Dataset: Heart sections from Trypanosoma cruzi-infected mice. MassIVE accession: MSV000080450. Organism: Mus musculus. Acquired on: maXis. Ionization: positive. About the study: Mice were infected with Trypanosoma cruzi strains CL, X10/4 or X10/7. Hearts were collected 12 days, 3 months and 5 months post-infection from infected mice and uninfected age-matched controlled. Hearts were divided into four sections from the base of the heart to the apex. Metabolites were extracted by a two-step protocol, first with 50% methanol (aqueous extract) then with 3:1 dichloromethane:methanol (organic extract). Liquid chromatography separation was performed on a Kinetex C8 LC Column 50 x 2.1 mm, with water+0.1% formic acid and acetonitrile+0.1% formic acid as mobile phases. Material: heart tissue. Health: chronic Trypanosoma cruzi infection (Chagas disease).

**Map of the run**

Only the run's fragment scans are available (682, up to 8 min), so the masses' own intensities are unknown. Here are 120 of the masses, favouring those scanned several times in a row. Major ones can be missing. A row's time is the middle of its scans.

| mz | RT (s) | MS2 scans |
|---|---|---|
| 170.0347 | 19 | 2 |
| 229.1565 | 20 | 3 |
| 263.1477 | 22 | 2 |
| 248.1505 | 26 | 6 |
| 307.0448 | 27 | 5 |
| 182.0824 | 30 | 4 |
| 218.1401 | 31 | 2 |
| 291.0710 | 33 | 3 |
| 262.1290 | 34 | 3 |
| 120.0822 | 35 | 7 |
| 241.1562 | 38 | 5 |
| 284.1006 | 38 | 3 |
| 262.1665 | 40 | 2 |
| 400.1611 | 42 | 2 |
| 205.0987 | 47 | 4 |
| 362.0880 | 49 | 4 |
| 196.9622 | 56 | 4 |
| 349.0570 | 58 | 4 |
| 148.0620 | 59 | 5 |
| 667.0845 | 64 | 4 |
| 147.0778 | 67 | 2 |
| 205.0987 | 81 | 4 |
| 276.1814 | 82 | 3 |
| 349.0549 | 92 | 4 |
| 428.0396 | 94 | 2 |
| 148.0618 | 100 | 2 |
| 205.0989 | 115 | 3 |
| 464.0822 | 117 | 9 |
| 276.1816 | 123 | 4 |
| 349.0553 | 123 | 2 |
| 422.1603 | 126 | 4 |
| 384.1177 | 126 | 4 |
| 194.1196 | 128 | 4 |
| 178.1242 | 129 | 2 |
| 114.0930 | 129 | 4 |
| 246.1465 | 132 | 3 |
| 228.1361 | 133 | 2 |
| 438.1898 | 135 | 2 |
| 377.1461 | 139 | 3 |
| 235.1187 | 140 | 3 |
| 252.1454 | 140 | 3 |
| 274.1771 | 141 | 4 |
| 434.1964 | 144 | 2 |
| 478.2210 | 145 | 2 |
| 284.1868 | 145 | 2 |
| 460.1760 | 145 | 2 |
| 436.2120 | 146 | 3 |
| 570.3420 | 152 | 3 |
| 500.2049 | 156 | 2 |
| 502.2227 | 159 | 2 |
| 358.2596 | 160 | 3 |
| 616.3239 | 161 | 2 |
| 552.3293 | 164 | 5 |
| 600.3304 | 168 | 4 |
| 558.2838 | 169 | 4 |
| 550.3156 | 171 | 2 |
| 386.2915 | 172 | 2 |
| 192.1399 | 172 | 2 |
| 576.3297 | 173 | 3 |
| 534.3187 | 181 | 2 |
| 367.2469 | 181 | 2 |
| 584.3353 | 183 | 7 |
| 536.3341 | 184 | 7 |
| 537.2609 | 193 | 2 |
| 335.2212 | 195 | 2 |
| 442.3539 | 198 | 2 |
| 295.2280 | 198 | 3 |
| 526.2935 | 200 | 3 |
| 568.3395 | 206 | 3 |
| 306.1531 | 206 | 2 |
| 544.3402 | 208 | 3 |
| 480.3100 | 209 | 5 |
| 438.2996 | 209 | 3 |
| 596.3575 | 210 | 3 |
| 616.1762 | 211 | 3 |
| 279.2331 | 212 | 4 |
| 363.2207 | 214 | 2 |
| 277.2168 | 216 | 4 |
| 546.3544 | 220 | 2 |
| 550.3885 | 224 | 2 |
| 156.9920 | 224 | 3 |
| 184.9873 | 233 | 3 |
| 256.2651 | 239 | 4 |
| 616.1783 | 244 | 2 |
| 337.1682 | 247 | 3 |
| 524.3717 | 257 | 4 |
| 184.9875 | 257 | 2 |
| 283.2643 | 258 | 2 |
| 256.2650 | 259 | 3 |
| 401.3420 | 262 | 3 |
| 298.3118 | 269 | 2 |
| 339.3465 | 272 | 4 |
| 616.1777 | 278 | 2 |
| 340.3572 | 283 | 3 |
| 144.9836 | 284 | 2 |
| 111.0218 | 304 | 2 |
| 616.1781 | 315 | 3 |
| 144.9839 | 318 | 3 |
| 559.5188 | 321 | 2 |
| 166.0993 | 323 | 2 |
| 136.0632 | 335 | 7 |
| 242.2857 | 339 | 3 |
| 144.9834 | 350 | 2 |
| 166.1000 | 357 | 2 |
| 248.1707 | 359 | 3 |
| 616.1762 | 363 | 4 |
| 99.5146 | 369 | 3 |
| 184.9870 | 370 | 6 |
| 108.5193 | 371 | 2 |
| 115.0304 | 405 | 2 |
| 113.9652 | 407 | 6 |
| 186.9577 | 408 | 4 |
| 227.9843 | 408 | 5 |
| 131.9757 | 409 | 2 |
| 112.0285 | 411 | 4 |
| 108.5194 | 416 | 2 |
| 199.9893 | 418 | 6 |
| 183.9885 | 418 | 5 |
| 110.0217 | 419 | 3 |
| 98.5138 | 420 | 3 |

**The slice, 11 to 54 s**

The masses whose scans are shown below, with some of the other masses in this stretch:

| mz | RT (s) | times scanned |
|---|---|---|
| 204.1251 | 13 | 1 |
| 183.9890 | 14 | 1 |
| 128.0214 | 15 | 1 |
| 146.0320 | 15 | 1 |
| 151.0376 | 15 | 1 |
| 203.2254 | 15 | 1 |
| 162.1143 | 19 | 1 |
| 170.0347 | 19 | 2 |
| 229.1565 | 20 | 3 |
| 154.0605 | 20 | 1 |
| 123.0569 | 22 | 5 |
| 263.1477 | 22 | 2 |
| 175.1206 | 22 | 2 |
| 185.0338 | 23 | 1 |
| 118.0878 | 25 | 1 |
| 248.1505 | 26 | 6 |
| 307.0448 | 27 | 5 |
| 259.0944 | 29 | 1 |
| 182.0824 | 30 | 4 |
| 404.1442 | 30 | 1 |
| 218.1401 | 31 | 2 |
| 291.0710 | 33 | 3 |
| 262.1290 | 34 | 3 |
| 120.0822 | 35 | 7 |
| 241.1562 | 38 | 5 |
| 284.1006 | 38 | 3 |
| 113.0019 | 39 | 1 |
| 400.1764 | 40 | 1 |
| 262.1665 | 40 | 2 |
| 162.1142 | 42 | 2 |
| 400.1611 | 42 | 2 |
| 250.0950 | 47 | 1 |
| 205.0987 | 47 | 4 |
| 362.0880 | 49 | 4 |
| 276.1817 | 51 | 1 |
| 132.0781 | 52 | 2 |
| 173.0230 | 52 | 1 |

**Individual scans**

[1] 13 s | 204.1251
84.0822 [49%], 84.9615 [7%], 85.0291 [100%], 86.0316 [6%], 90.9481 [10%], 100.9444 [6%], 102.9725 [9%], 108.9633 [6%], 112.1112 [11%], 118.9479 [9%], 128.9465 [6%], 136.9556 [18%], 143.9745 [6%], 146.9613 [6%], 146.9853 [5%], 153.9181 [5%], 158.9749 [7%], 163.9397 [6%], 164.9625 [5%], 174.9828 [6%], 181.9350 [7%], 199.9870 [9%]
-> Composition C9H18NO4+; not identified further.
Assigned peaks: 112.1112 C7H14N+; 85.0291 C4H5O2+; 84.0822 C5H10N+

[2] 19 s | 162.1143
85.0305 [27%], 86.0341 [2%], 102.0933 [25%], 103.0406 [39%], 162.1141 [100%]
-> Composition C7H16NO3+; not identified further. Class: Organonitrogen compounds.
Assigned peaks: 162.1141 precursor; 103.0406 C4H7O3+; 102.0933 C5H12NO+

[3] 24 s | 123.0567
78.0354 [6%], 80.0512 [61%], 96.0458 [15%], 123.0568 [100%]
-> Composition C6H7N2O+; not identified further. Class: Pyridines and derivatives.
Assigned peaks: 123.0568 precursor; 96.0458 C5H6NO+; 80.0512 C5H6N+; 78.0354 C5H4N+

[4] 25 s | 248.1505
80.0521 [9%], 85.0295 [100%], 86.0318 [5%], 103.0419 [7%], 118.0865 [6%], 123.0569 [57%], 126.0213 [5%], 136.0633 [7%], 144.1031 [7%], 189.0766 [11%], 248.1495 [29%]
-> Lipid: CAR 4:0;O (C11H21NO5, [M+H]+).
Assigned peaks: 248.1495 precursor; 189.0766 C8H13O5+; 144.1031 C7H14NO2+; 118.0865 C5H12NO2+; 85.0295 C4H5O2+

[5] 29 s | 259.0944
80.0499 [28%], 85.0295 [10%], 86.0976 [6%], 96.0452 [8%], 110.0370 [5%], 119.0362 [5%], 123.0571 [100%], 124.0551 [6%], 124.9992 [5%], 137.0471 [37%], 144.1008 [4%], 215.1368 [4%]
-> Low-mass fragments fit 86.0976 C5H12N+, 85.0295 C4H5O2+. Ranked ion formulas (unconfirmed): C10H15N2O6+, score 0.31. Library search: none.

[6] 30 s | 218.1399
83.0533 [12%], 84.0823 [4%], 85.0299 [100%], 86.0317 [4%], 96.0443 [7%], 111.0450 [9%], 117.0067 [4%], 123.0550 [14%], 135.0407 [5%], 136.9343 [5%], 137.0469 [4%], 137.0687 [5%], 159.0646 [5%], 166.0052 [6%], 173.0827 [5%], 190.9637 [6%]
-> Composition C10H20NO4+; not identified further.
Assigned peaks: 173.0827 C8H13O4+; 159.0646 C7H11O4+; 111.0450 C6H7O2+; 96.0443 C5H6NO+; 85.0299 C4H5O2+; 84.0823 C5H10N+

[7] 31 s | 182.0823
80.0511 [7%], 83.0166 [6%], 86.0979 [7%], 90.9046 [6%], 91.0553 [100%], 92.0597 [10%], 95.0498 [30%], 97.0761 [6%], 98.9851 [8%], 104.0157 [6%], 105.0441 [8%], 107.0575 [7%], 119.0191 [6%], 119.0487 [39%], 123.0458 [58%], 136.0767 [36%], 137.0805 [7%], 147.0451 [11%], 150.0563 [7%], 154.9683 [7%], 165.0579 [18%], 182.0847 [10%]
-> C9H11NO3, [M+H]+: Tyrosine or an isomer (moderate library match). OC(=O)C(N)Cc1ccc(O)cc1. Class: Organic acids and derivatives / Carboxylic acids and derivatives.
Assigned peaks: 147.0451 C9H7O2+; 136.0767 C8H10NO+; 123.0458 C7H7O2+; 119.0487 C8H7O+; 95.0498 C6H7O+; 91.0553 C7H7+

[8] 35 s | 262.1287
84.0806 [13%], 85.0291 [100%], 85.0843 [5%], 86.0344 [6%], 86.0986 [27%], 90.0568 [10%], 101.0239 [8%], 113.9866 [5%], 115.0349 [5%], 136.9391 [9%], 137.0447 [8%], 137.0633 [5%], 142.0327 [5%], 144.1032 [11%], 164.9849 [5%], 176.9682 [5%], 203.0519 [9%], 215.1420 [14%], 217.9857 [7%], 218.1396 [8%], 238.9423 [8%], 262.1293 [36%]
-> [M+H]+ of CAR 4:1;O2, C11H19NO6 (rule-based lipid annotation).
Assigned peaks: 262.1293 precursor; 218.1396 C10H20NO4+; 144.1032 C7H14NO2+; 137.0447 C4H9O5+; 101.0239 C4H5O3+; 90.0568 C3H8NO2+; 85.0291 C4H5O2+; 84.0806 C5H10N+

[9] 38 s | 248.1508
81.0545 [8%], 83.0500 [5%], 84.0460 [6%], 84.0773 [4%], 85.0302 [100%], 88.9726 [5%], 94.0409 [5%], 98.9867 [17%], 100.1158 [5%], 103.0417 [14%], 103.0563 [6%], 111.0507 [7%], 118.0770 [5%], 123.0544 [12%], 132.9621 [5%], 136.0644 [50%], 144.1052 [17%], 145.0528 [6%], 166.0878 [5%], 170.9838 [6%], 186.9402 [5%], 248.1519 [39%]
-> A weak lead: CAR 4:0;O, C11H21NO5, [M+H]+.
Assigned peaks: 248.1519 precursor; 166.0878 C9H12NO2+; 85.0302 C4H5O2+; 84.0460 C4H6NO+; 83.0500 C5H7O+

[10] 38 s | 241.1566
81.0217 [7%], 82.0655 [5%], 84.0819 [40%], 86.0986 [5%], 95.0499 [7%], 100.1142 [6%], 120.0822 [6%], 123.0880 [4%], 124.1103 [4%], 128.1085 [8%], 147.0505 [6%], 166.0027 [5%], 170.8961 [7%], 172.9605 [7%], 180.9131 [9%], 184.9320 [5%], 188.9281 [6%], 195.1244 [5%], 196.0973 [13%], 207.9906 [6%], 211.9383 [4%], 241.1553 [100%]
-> C12H21N2O3+; most likely C12H20N2O3 as [M+H]+. No structure assigned. A better scan would help confirm this.
Assigned peaks: 241.1553 precursor; 196.0973 C10H14NO3+; 128.1085 C7H14NO+; 124.1103 C8H14N+; 120.0822 C8H10N+; 95.0499 C6H7O+; 84.0819 C5H10N+; 82.0655 C5H8N+

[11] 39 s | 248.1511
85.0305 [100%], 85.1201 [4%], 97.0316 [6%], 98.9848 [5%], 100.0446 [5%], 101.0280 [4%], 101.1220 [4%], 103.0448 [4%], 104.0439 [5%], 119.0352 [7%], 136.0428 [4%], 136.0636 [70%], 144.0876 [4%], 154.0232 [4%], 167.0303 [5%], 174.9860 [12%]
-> Composition C11H22NO5+; not identified further. A better scan would help confirm this. Some main peaks are unassigned, so the spectrum may be mixed.

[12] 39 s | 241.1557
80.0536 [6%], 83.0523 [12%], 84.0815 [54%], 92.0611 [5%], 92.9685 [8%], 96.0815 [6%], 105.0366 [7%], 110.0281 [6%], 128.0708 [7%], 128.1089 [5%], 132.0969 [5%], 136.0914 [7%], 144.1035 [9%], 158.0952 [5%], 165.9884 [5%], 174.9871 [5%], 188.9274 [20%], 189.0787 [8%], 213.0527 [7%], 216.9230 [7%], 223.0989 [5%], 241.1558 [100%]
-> Ion formula probably C12H21N2O3+.

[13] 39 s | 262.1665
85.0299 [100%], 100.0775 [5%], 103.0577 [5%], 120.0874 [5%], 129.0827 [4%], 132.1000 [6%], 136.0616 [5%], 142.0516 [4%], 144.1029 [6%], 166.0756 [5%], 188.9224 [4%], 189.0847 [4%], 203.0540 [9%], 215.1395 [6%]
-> Level 3: CAR 5:0;O | C12H23NO5 | [M+H]+.
Assigned peaks: 144.1029 C7H14NO2+; 142.0516 C6H8NO3+; 136.0616 C4H10NO4+; 100.0775 C5H10NO+; 85.0299 C4H5O2+

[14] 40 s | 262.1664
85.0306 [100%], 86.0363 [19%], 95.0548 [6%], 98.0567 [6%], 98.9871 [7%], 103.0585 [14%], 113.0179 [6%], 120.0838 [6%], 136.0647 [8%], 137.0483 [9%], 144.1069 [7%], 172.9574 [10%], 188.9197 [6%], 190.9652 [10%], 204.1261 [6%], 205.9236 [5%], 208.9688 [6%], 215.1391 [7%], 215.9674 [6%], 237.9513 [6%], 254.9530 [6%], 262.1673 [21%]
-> Ion formula probably C12H24NO5+. A better scan would help confirm this. Some main peaks are unassigned, so the spectrum may be mixed.

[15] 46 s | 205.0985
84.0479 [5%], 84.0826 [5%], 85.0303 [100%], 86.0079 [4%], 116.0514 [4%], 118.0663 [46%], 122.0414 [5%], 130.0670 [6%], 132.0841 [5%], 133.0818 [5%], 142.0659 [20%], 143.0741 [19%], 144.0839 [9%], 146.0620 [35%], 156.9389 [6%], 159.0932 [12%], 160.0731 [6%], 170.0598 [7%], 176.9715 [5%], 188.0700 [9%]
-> Tentatively Tryptophan, NC(Cc1c[nH]c2ccccc12)C(=O)O or a related isomer (C11H12N2O2, [M+H]+). Class: Indoles and derivatives.
Assigned peaks: 188.0700 C11H10NO2+; 170.0598 C11H8NO+; 159.0932 C10H11N2+; 146.0620 C9H8NO+; 142.0659 C10H8N+; 130.0670 C9H8N+; 118.0663 C8H8N+; 116.0514 C8H6N+; 85.0303 C4H5O2+; 84.0826 C5H10N+
Possible structures for C11H12N2O2 [M+H]+ (probability): 0.36 Tryptophan, NC(Cc1c[nH]c2ccccc12)C(=O)O; 0.64 other

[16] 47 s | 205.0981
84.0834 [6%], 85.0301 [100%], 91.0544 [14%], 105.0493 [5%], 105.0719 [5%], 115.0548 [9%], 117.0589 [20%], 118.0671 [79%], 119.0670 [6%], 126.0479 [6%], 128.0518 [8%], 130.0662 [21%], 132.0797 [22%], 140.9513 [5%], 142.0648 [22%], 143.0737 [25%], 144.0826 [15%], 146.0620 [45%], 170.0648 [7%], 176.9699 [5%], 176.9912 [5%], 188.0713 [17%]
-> C11H13N2O2+; most likely C11H12N2O2 as [M+H]+. No structure assigned.
Assigned peaks: 188.0713 C11H10NO2+; 146.0620 C9H8NO+; 144.0826 C10H10N+; 142.0648 C10H8N+; 132.0797 C9H10N+; 130.0662 C9H8N+; 118.0671 C8H8N+; 115.0548 C9H7+; 91.0544 C7H7+; 85.0301 C4H5O2+

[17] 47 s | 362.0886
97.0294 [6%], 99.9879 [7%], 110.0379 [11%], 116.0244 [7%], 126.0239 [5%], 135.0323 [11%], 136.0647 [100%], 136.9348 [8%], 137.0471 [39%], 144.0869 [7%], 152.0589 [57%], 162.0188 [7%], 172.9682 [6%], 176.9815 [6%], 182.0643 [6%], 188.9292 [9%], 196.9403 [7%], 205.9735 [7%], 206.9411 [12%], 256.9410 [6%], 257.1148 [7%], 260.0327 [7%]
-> Ion formula probably C11H17N5O7P+.
Assigned peaks: 97.0294 C5H5O2+
Possible structures for C11H16N5O7P [M+H]+ (probability): 0.25 COP(=O)(O)OCC1OC(n2cnc3c(N)ncnc32)C(O)C1O; 0.11 2'-O-methyladenosine 5'-monophosphate, COC1C(O)C(COP(=O)(O)O)OC1n1cnc2c(N)ncnc21; 0.05 Nc1ncnc2c1ncn2C1OC(COCP(=O)(O)O)C(O)C1O; 0.59 other

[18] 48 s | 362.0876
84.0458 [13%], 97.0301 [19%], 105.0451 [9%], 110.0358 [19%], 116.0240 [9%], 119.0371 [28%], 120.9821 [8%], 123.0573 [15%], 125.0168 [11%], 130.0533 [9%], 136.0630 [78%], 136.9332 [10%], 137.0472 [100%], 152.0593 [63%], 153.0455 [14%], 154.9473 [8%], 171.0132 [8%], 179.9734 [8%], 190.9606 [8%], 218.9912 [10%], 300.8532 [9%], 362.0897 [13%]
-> Ion formula probably C11H17N5O7P+.
Assigned peaks: 362.0897 precursor; 171.0132 C4H3N4O4+; 97.0301 C5H5O2+; 84.0458 C4H6NO+
Possible structures for C11H16N5O7P [M+H]+ (probability): 0.22 COP(=O)(O)OCC1OC(n2cnc3c(N)ncnc32)C(O)C1O; 0.10 COC1C(COP(=O)(O)O)OC(n2cnc3c(N)ncnc32)C1O; 0.08 2'-O-methyladenosine 5'-monophosphate, COC1C(O)C(COP(=O)(O)O)OC1n1cnc2c(N)ncnc21; 0.03 COCC1OC(n2cnc3c(N)ncnc32)C(O)C1OP(=O)(O)O; 0.57 other

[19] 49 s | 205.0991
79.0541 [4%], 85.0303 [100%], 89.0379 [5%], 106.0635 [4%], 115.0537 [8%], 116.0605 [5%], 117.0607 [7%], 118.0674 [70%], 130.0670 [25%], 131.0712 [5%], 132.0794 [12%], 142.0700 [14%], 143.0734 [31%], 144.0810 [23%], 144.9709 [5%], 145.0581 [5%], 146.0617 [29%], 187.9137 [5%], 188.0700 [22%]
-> Tentatively Tryptophan, NC(Cc1c[nH]c2ccccc12)C(=O)O or a related isomer (C11H12N2O2, [M+H]+). Class: Indoles and derivatives.
Assigned peaks: 188.0700 C11H10NO2+; 146.0617 C9H8NO+; 144.0810 C10H10N+; 132.0794 C9H10N+; 130.0670 C9H8N+; 115.0537 C9H7+; 106.0635 C7H8N+; 89.0379 C7H5+; 85.0303 C4H5O2+; 79.0541 C6H7+
Possible structures for C11H12N2O2 [M+H]+ (probability): 0.50 Tryptophan, NC(Cc1c[nH]c2ccccc12)C(=O)O; 0.50 other

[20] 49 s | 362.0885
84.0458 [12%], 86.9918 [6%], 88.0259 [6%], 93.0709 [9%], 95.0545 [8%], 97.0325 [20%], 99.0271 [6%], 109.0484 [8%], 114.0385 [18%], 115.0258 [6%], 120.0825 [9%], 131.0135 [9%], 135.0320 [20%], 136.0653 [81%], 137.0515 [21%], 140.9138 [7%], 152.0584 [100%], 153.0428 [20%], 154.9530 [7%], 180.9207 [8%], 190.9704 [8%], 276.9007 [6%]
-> C11H17N5O7P+; most likely C11H16N5O7P as [M+H]+. No structure assigned. A better scan would help confirm this.
Assigned peaks: 120.0825 C8H10N+; 93.0709 C7H9+; 84.0458 C4H6NO+
Possible structures for C11H16N5O7P [M+H]+ (probability): 0.16 COP(=O)(O)OCC1OC(n2cnc3c(N)ncnc32)C(O)C1O; 0.08 2'-O-methyladenosine 5'-monophosphate, COC1C(O)C(COP(=O)(O)O)OC1n1cnc2c(N)ncnc21; 0.04 Nc1ncnc2c1ncn2C1OC(COCP(=O)(O)O)C(O)C1O; 0.72 other

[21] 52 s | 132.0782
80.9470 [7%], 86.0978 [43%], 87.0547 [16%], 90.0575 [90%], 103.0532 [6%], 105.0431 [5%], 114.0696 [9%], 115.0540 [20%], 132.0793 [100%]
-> Formula: undetermined. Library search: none.

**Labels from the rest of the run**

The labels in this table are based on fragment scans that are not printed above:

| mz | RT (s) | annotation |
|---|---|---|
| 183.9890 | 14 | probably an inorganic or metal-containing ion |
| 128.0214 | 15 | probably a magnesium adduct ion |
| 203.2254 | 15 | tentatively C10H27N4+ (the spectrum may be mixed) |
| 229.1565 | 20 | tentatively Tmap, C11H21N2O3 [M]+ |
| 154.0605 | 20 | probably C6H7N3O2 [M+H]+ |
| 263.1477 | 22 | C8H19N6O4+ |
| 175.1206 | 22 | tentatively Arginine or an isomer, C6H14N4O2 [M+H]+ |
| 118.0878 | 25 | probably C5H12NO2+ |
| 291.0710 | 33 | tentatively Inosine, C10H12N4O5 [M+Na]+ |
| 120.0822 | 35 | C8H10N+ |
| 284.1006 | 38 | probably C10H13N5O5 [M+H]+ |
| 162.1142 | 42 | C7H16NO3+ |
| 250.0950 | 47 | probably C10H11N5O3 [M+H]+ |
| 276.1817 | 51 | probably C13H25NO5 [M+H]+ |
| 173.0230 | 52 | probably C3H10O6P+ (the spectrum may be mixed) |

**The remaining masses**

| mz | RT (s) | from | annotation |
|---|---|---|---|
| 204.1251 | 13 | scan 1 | C9H18NO4+ |
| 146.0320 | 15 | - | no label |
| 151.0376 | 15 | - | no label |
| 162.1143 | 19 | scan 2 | C7H16NO3+ |
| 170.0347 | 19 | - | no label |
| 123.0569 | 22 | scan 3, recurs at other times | C6H7N2O+ (perhaps background, or a peak's tail) |
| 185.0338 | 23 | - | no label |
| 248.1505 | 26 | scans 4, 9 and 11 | CAR 4:0;O, C11H21NO5 [M+H]+ |
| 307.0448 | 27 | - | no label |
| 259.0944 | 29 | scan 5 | no label |
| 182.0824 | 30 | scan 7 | tentatively Tyrosine or an isomer, C9H11NO3 [M+H]+ |
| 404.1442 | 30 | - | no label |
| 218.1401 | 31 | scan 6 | C10H20NO4+ |
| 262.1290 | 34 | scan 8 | CAR 4:1;O2, C11H19NO6 [M+H]+ |
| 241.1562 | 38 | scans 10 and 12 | probably C12H20N2O3 [M+H]+ |
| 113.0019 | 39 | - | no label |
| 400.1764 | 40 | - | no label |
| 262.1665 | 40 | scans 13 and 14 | CAR 5:0;O, C12H23NO5 [M+H]+ |
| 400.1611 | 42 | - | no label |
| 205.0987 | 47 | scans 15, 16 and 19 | tentatively Tryptophan or an isomer, C11H12N2O2 [M+H]+ |
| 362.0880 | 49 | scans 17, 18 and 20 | probably C11H16N5O7P [M+H]+ |
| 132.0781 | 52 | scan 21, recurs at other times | no label (perhaps background, or a peak's tail) |